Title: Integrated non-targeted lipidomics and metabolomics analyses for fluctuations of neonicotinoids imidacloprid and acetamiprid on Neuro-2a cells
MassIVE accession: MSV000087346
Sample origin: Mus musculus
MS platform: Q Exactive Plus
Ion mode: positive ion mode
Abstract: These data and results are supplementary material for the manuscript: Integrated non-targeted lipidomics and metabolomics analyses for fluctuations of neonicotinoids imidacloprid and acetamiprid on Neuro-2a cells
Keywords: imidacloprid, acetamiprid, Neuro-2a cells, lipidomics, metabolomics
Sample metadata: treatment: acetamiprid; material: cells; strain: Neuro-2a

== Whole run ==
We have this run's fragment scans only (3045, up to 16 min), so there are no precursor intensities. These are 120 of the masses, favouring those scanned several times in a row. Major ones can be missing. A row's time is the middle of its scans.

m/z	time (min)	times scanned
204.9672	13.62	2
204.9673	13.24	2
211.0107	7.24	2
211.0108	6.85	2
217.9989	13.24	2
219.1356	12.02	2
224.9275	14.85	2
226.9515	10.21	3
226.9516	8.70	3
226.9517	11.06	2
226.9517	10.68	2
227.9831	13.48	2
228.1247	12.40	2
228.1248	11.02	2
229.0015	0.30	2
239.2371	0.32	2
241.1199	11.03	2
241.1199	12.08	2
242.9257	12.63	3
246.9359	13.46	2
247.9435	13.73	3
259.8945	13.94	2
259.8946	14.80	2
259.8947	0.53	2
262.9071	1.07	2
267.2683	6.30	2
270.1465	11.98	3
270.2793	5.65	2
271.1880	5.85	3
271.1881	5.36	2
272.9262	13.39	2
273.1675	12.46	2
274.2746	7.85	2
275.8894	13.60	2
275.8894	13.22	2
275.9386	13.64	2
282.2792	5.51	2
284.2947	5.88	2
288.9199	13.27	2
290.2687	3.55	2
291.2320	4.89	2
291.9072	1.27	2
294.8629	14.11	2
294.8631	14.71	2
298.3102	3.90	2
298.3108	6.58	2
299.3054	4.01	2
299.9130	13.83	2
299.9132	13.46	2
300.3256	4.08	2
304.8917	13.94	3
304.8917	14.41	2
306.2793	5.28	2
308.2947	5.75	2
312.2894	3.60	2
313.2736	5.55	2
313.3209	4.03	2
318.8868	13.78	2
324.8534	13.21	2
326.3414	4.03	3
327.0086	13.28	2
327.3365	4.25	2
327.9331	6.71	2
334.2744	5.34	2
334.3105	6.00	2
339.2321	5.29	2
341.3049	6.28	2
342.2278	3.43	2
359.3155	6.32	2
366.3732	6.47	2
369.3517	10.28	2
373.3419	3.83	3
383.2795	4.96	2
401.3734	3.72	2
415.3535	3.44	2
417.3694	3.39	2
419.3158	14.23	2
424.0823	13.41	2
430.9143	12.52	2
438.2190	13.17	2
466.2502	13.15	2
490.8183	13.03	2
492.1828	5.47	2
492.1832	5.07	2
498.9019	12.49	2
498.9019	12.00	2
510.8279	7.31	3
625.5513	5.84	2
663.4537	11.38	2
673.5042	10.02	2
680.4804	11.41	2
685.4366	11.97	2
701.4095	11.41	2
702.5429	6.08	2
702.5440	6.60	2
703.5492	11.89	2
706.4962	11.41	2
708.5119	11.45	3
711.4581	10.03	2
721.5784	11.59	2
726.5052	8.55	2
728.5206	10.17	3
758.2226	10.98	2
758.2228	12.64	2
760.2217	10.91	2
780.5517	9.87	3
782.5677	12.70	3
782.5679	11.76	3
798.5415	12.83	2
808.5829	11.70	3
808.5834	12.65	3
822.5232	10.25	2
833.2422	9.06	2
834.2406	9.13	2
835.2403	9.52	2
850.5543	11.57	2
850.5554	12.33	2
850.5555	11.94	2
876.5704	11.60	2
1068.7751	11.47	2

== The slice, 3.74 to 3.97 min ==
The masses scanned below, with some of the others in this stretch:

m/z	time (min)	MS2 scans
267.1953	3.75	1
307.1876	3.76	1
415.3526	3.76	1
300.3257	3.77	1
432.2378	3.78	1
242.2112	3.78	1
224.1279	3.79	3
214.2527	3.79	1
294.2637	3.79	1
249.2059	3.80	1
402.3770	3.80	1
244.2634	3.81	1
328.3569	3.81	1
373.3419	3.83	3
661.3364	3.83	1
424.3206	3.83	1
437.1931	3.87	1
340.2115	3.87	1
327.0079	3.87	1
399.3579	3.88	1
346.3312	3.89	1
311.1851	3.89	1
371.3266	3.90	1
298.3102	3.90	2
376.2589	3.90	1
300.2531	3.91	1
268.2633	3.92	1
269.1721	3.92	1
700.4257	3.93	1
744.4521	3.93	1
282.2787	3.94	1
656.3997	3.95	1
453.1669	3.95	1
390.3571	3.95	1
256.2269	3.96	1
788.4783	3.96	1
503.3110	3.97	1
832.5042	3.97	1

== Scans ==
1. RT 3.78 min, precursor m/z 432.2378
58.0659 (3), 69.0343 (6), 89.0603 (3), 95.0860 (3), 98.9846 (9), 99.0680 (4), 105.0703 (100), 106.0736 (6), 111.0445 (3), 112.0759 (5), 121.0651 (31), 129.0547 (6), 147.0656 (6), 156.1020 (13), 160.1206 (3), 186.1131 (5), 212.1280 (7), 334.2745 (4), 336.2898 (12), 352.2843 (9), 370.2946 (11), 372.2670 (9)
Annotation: Ion C24H34NO6+, likely [M+NH4]+ of C24H30O6; structure open.
Peaks: 212.1280 C11H18NO3+ | 186.1131 C9H16NO3+ | 156.1020 C8H14NO2+ | 147.0656 C6H11O4+ | 129.0547 C6H9O3+ | 121.0651 C8H9O+ | 105.0703 C8H9+ | 69.0343 C4H5O+

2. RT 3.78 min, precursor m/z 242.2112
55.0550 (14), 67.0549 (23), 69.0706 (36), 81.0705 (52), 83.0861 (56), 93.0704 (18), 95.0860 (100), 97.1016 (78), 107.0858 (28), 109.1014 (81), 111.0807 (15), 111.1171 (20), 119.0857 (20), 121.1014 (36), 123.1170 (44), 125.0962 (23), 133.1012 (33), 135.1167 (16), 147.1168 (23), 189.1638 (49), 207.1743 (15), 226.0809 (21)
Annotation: Ion formula C14H28NO2+; adduct and structure open.
Peaks: 207.1743 C14H23O+ loss of H2O + NH3 | 189.1638 C14H21+ loss of 2 H2O + NH3 | 147.1168 C11H15+ | 133.1012 C10H13+ | 125.0962 C8H13O+ | 123.1170 C9H15+ | 121.1014 C9H13+ | 119.0857 C9H11+ | 111.1171 C8H15+ | 111.0807 C7H11O+ | 109.1014 C8H13+ | 107.0858 C8H11+ | 97.1016 C7H13+ | 95.0860 C7H11+ | 93.0704 C7H9+ | 83.0861 C6H11+ | 81.0705 C6H9+ | 69.0706 C5H9+ | 67.0549 C5H7+ | 55.0550 C4H7+

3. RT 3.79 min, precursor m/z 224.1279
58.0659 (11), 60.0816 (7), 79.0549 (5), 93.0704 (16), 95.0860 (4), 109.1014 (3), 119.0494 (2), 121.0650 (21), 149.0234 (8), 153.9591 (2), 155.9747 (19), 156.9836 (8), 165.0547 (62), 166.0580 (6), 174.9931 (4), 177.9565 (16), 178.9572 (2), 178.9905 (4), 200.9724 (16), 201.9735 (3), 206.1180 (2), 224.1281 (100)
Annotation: Best ion formula, uncertain: C12H18NO3+.
Peaks: 224.1281 C12H18NO3+ (precursor) | 165.0547 C9H9O3+ loss of C3H9N | 121.0650 C8H9O+ | 109.1014 C8H13+ | 95.0860 C7H11+ | 93.0704 C7H9+ | 79.0549 C6H7+ | 60.0816 C3H10N+ | 58.0659 C3H8N+

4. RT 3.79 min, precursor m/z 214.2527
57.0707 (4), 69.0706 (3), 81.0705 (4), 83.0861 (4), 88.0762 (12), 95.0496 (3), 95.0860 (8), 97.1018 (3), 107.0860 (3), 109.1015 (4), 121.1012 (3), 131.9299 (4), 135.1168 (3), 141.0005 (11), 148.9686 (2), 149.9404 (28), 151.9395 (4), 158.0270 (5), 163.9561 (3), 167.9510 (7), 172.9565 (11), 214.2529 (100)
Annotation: Best ion formula, uncertain: C14H32N+. This scan alone may not settle the call.

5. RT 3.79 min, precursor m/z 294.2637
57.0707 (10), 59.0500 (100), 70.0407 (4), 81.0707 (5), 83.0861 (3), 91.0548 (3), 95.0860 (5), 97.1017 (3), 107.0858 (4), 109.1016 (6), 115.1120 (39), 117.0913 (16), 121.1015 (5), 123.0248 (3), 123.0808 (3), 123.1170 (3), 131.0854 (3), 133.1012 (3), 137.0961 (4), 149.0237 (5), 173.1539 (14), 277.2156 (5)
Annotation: Ion C15H36NO4+, likely [M+NH4]+ of C15H32O4; structure open. This scan alone may not settle the call.
Peaks: 121.1015 C9H13+ | 117.0913 C6H13O2+ | 115.1120 C7H15O+ | 109.1016 C8H13+ | 95.0860 C7H11+ | 81.0707 C6H9+ | 59.0500 C3H7O+ | 57.0707 C4H9+

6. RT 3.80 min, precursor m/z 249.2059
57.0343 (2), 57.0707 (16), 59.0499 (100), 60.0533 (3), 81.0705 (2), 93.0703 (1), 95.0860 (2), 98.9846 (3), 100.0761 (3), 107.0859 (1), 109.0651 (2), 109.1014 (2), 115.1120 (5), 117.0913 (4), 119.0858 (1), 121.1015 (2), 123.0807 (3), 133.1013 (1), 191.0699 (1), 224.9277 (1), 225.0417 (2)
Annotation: Ion C13H29O4+, likely [M+H]+ of C13H28O4; structure open.
Possible structures for C13H28O4 [M+H]+ (probability): Tri(propylene glycol) butyl ether, CCCCOCC(C)OCC(C)OCC(C)O (11%) | 2-[2-(2-butoxypropoxy)propoxy]propan-1-ol, CCCCOC(C)COC(C)COC(C)CO (4%) | 3-[3-(3-butoxypropoxy)propoxy]propan-1-ol, CCCCOCCCOCCCOCCCO (3%) | not listed (82%)
Peaks: 117.0913 C6H13O2+ | 115.1120 C7H15O+ | 59.0499 C3H7O+ | 57.0707 C4H9+

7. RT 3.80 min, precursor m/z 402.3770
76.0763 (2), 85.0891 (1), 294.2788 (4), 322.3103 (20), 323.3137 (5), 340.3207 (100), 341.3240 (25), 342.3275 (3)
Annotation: Tentatively CCCCCCC(O)CCCCCCCCCCC(=O)NCCC[N+](C)(C)[O-] or a related isomer (C23H48N2O3, [M+H]+). What was isolated is the M+1 isotope of that ion.

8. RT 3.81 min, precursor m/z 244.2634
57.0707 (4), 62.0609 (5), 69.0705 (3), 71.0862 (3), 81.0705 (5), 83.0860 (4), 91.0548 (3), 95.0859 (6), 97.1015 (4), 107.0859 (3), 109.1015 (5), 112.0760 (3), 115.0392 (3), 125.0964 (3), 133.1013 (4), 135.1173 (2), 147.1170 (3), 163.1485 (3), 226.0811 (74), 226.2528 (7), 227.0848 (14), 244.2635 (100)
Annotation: Best ion formula, uncertain: C15H34NO+.

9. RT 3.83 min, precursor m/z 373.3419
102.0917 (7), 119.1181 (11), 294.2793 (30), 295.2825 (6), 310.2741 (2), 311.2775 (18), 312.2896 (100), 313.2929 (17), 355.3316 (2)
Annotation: Ranked ion formulas (unconfirmed): C21H45N2O3+ 0.88. If right, neutral C21H44N2O3, [M+H]+. Under C21H45N2O3+: fragments: 312.2896 C19H38NO2+, 294.2793 C19H36NO+, 119.1181 C5H15N2O+, 102.0917 C5H12NO+.

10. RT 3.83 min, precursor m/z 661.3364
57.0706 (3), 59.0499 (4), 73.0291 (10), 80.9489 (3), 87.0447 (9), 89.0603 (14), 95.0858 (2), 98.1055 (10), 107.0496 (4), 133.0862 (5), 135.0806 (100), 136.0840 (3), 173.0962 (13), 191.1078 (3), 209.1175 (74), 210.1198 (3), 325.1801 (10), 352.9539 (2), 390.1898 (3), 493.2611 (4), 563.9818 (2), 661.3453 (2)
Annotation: [M+H]+ of C39H48O9; best candidate, uncertain: CC(C)(c1ccc(OCC(O)CO)cc1)c1ccc(OCC(O)COc2ccc(C(C)(C)c3ccc(OCC(O)CO)cc3)cc2)cc1.
Possible structures for C39H48O9 [M+H]+ (probability): CC(C)(c1ccc(OCC(O)CO)cc1)c1ccc(OCC(O)COc2ccc(C(C)(C)c3ccc(OCC(O)CO)cc3)cc2)cc1 (64%) | COC(O)COc1ccc(C(C)(C)c2ccc(OCC(O)COc3ccc(C(C)(C)c4ccc(OCC(O)OC)cc4)cc3)cc2)cc1 (11%) | not listed (25%)
Peaks: 661.3453 C39H49O9+ (precursor) | 325.1801 C21H25O3+ | 209.1175 C12H17O3+ | 173.0962 C12H13O+ | 135.0806 C9H11O+ | 87.0447 C4H7O2+ | 73.0291 C3H5O2+ | 59.0499 C3H7O+

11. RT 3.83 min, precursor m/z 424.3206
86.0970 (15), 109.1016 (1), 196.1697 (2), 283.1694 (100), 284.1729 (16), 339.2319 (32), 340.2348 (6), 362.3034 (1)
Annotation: Ranked ion formulas (unconfirmed): C28H42NO2+ 0.81. Under C28H42NO2+: assigned ions: 339.2319 C23H31O2+, 283.1694 C19H23O2+, 86.0970 C5H12N+.

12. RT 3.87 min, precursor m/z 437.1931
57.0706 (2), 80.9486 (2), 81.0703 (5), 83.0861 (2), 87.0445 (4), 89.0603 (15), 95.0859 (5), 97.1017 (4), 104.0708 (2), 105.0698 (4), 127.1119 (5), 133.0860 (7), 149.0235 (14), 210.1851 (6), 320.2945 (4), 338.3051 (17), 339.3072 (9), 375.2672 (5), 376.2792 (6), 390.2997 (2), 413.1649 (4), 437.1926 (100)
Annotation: Best ion formula, uncertain: C24H30NaO6+. Another ion of the same compound would help confirm this.
Peaks: 437.1926 C24H30NaO6+ (precursor) | 149.0235 C8H5O3+ | 127.1119 C8H15O+ | 105.0698 C8H9+ | 97.1017 C7H13+ | 95.0859 C7H11+ | 87.0445 C4H7O2+ | 83.0861 C6H11+ | 81.0703 C6H9+ | 57.0706 C4H9+

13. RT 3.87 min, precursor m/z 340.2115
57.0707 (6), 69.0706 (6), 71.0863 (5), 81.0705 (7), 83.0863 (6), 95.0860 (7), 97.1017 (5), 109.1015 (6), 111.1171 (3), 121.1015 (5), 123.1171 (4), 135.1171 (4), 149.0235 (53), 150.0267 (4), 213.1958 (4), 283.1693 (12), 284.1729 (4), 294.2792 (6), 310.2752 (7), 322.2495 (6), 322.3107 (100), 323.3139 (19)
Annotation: Fragments with one fitting formula: 109.1015 C8H13+, 97.1017 C7H13+, 95.0860 C7H11+, 83.0863 C6H11+, 81.0705 C6H9+, 71.0863 C5H11+, 69.0706 C5H9+, 57.0707 C4H9+.

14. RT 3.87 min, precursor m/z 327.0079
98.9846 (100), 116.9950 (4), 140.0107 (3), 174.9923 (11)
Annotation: Best ion formula, uncertain: C9H19Cl3O4P+.

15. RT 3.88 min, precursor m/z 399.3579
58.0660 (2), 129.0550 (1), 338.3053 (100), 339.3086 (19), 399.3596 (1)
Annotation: Best ion formula, uncertain: C23H47N2O3+.
Possible structures for C23H46N2O3 [M+H]+ (probability): CCCCCCC(O)CC=CCCCCCCCC(=O)NCCC[N+](C)(C)[O-] (14%) | not listed (86%)
Peaks: 399.3596 C23H47N2O3+ (precursor) | 338.3053 C21H40NO2+ loss of C2H7NO

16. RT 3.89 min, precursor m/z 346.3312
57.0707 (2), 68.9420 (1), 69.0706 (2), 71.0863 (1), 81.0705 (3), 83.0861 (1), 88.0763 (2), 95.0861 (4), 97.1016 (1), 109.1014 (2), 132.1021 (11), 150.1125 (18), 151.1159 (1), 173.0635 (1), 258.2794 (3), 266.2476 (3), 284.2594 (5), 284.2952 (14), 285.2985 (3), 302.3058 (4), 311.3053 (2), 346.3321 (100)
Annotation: Ion formula C20H44NO3+; adduct and structure open.
Possible structures (probability): tris(2-hydroxyethyl)-tetradecylazanium, CCCCCCCCCCCCCC[N+](CCO)(CCO)CCO as [M]+ (48%) | 2-[2-(2-hydroxyethoxy)ethyl-tetradecylamino]ethanol, CCCCCCCCCCCCCCN(CCO)CCOCCO as [M+H]+ (10%) | not listed (42%)
Peaks: 346.3321 C20H44NO3+ (precursor) | 302.3058 C18H40NO2+ loss of C2H4O | 284.2952 C18H38NO+ loss of C2H6O2 | 284.2594 C17H34NO2+ | 266.2476 C17H32NO+ | 258.2794 C16H36NO+ loss of C4H8O2 | 150.1125 C6H16NO3+ | 132.1021 C6H14NO2+ | 109.1014 C8H13+ | 97.1016 C7H13+ | 95.0861 C7H11+ | 88.0763 C4H10NO+ | 83.0861 C6H11+ | 81.0705 C6H9+ | 71.0863 C5H11+ | 69.0706 C5H9+ | 57.0707 C4H9+

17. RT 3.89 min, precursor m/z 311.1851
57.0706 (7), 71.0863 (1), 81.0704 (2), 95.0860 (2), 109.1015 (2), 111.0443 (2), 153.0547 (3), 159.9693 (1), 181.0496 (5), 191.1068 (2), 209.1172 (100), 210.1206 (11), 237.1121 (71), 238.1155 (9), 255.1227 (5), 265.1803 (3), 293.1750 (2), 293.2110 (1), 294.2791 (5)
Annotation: Best ion formula, uncertain: C17H27O5+.
Peaks: 255.1227 C13H19O5+ loss of C4H8 | 237.1121 C13H17O4+ loss of C4H10O | 209.1172 C12H17O3+ | 181.0496 C9H9O4+ | 57.0706 C4H9+

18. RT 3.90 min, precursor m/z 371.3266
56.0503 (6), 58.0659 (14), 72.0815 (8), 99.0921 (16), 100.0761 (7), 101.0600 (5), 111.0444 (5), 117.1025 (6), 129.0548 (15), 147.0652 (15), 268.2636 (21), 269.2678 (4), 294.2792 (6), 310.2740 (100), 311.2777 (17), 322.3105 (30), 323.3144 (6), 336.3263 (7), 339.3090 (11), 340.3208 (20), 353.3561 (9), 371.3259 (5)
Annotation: Ranked ion formulas (unconfirmed): C21H43N2O3+ 0.83. If right, neutral C21H42N2O3, [M+H]+. Under C21H43N2O3+: peaks explained: 310.2740 C19H36NO2+, 294.2792 C19H36NO+, 268.2636 C17H34NO+, 129.0548 C6H9O3+, 117.1025 C5H13N2O+, 111.0444 C6H7O2+, 101.0600 C5H9O2+, 100.0761 C5H10NO+, 99.0921 C5H11N2+, 72.0815 C4H10N+, 58.0659 C3H8N+, 56.0503 C3H6N+.

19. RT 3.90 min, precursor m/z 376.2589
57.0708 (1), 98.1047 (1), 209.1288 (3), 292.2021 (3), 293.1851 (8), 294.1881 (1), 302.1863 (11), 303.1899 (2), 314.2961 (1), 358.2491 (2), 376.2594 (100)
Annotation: [M+H]+ of C21H33N3O3, probably CC(C)(C)C(=O)Nc1cc(NC(=O)C(C)(C)C)cc(NC(=O)C(C)(C)C)c1. Likely class: Benzene and substituted derivatives.
Possible structures for C21H33N3O3 [M+H]+ (probability): CC(C)(C)C(=O)Nc1cc(NC(=O)C(C)(C)C)cc(NC(=O)C(C)(C)C)c1 (76%) | not listed (24%)
Peaks: 376.2594 C21H34N3O3+ (precursor) | 358.2491 C21H32N3O2+ loss of H2O | 302.1863 C17H24N3O2+ loss of C4H10O | 292.2021 C16H26N3O2+ loss of C5H8O | 209.1288 C11H17N2O2+ | 57.0708 C4H9+

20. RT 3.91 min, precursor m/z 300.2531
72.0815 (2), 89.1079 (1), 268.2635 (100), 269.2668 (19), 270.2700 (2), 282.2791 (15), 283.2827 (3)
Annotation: Best ion formula, uncertain: C17H34NO3+.

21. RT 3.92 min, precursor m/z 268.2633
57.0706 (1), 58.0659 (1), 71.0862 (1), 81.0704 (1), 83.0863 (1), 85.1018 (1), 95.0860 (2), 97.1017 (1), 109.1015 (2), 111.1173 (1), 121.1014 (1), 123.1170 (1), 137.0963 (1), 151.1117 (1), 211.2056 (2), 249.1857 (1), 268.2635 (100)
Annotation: Ion formula C17H34NO+; adduct and structure open.
Peaks: 268.2635 C17H34NO+ (precursor) | 211.2056 C14H27O+ loss of C3H7N | 137.0963 C9H13O+ | 123.1170 C9H15+ | 121.1014 C9H13+ | 111.1173 C8H15+ | 109.1015 C8H13+ | 97.1017 C7H13+ | 95.0860 C7H11+ | 85.1018 C6H13+ | 83.0863 C6H11+ | 81.0704 C6H9+ | 71.0862 C5H11+ | 58.0659 C3H8N+ | 57.0706 C4H9+

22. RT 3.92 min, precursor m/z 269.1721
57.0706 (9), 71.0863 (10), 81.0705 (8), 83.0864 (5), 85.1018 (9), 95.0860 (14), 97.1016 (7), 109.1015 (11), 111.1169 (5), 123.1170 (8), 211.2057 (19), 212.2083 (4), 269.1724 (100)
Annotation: Fragments with one fitting formula: 111.1169 C8H15+, 97.1016 C7H13+, 85.1018 C6H13+, 83.0864 C6H11+, 71.0863 C5H11+, 57.0706 C4H9+.

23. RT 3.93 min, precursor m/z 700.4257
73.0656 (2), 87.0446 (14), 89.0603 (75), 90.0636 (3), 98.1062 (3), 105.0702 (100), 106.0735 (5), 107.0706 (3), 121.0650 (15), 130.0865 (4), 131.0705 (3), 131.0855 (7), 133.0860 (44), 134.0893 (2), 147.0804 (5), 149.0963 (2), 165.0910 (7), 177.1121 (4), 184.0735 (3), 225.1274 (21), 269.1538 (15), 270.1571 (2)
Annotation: Ion C36H62NO12+, likely [M+NH4]+ of C36H58O12; structure open.
Possible structures for C36H58O12 [M+NH4]+ (probability): CC(c1ccccc1)c1ccc(OCCOCCOCCOCCOCCOCCOCCOCCOCCOCCOCCO)cc1 (in silico) (9%) | OCCOCCOCCOCCOCCOCCOCCOCCOCCOCCOCCOc1ccc(CCc2ccccc2)cc1 (in silico) (4%) | not listed (87%)
Peaks: 269.1538 C18H21O2+ | 225.1274 C16H17O+ | 177.1121 C8H17O4+ | 165.0910 C10H13O2+ | 147.0804 C10H11O+ | 133.0860 C6H13O3+ | 131.0855 C10H11+ | 121.0650 C8H9O+ | 105.0702 C8H9+ | 89.0603 C4H9O2+ | 87.0446 C4H7O2+

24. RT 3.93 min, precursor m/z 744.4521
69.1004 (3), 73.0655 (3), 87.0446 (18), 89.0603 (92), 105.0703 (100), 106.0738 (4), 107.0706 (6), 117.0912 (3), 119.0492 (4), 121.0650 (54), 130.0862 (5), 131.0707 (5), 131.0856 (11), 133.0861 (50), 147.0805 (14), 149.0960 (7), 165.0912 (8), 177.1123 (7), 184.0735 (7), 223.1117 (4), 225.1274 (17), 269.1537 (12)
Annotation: Ion C38H66NO13+, likely [M+NH4]+ of C38H62O13; structure open.
Peaks: 269.1537 C18H21O2+ | 225.1274 C16H17O+ | 177.1123 C8H17O4+ | 165.0912 C10H13O2+ | 149.0960 C10H13O+ | 147.0805 C10H11O+ | 133.0861 C6H13O3+ | 131.0856 C10H11+ | 131.0707 C6H11O3+ | 121.0650 C8H9O+ | 107.0706 C4H11O3+ | 105.0703 C8H9+ | 89.0603 C4H9O2+ | 87.0446 C4H7O2+

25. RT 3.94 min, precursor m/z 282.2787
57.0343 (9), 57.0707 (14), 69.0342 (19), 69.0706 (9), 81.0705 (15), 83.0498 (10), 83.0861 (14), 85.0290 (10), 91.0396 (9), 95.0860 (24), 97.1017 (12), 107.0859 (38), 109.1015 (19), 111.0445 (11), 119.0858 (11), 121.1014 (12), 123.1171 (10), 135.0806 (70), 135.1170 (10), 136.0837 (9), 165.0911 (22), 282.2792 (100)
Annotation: Ion formula C18H36NO+; adduct and structure open.
Peaks: 282.2792 C18H36NO+ (precursor) | 135.1170 C10H15+ | 123.1171 C9H15+ | 121.1014 C9H13+ | 119.0858 C9H11+ | 109.1015 C8H13+ | 107.0859 C8H11+ | 97.1017 C7H13+ | 95.0860 C7H11+ | 83.0861 C6H11+ | 83.0498 C5H7O+ | 81.0705 C6H9+ | 69.0706 C5H9+ | 69.0342 C4H5O+ | 57.0707 C4H9+ | 57.0343 C3H5O+

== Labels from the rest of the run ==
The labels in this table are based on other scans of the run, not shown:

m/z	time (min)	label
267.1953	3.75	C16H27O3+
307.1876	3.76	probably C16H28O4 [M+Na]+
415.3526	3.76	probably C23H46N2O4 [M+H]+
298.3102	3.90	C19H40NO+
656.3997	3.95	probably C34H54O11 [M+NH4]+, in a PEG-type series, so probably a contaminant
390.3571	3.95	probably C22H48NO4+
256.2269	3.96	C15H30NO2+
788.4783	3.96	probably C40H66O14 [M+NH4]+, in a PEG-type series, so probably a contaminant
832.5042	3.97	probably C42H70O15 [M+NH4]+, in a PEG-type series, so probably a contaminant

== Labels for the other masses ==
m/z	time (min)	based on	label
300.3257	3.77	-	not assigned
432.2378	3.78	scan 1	probably C24H30O6 [M+NH4]+
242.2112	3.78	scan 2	C14H28NO2+
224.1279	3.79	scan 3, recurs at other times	tentatively C12H18NO3+ (perhaps background, or a peak's tail)
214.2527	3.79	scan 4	tentatively C14H32N+
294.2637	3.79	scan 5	probably C15H32O4 [M+NH4]+
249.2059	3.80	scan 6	probably C13H28O4 [M+H]+
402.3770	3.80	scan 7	perhaps an isotope peak of C23H49N2O3+
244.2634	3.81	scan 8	tentatively C15H34NO+
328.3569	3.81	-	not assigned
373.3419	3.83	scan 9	not assigned
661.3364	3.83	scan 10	tentatively CC(C)(c1ccc(OCC(O)CO)cc1)c1ccc(OCC(O)COc2ccc(C(C)(C)c3ccc(OCC(O)CO)cc3)cc2)cc1, C39H48O9 [M+H]+, usually a lab contaminant
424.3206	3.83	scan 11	not assigned
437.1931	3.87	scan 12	tentatively C24H30NaO6+
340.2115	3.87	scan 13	not assigned
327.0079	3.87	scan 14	tentatively C9H19Cl3O4P+
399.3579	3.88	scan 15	tentatively C23H47N2O3+
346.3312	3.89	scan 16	C20H44NO3+
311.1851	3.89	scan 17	tentatively C17H27O5+
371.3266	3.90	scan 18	not assigned
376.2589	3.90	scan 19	likely CC(C)(C)C(=O)Nc1cc(NC(=O)C(C)(C)C)cc(NC(=O)C(C)(C)C)c1, C21H33N3O3 [M+H]+, usually a lab contaminant
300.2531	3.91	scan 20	tentatively C17H34NO3+
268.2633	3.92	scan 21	C17H34NO+
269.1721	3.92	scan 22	not assigned
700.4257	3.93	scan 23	probably C36H58O12 [M+NH4]+, in a PEG-type series, so probably a contaminant
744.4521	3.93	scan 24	probably C38H62O13 [M+NH4]+, in a PEG-type series, so probably a contaminant
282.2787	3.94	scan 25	C18H36NO+
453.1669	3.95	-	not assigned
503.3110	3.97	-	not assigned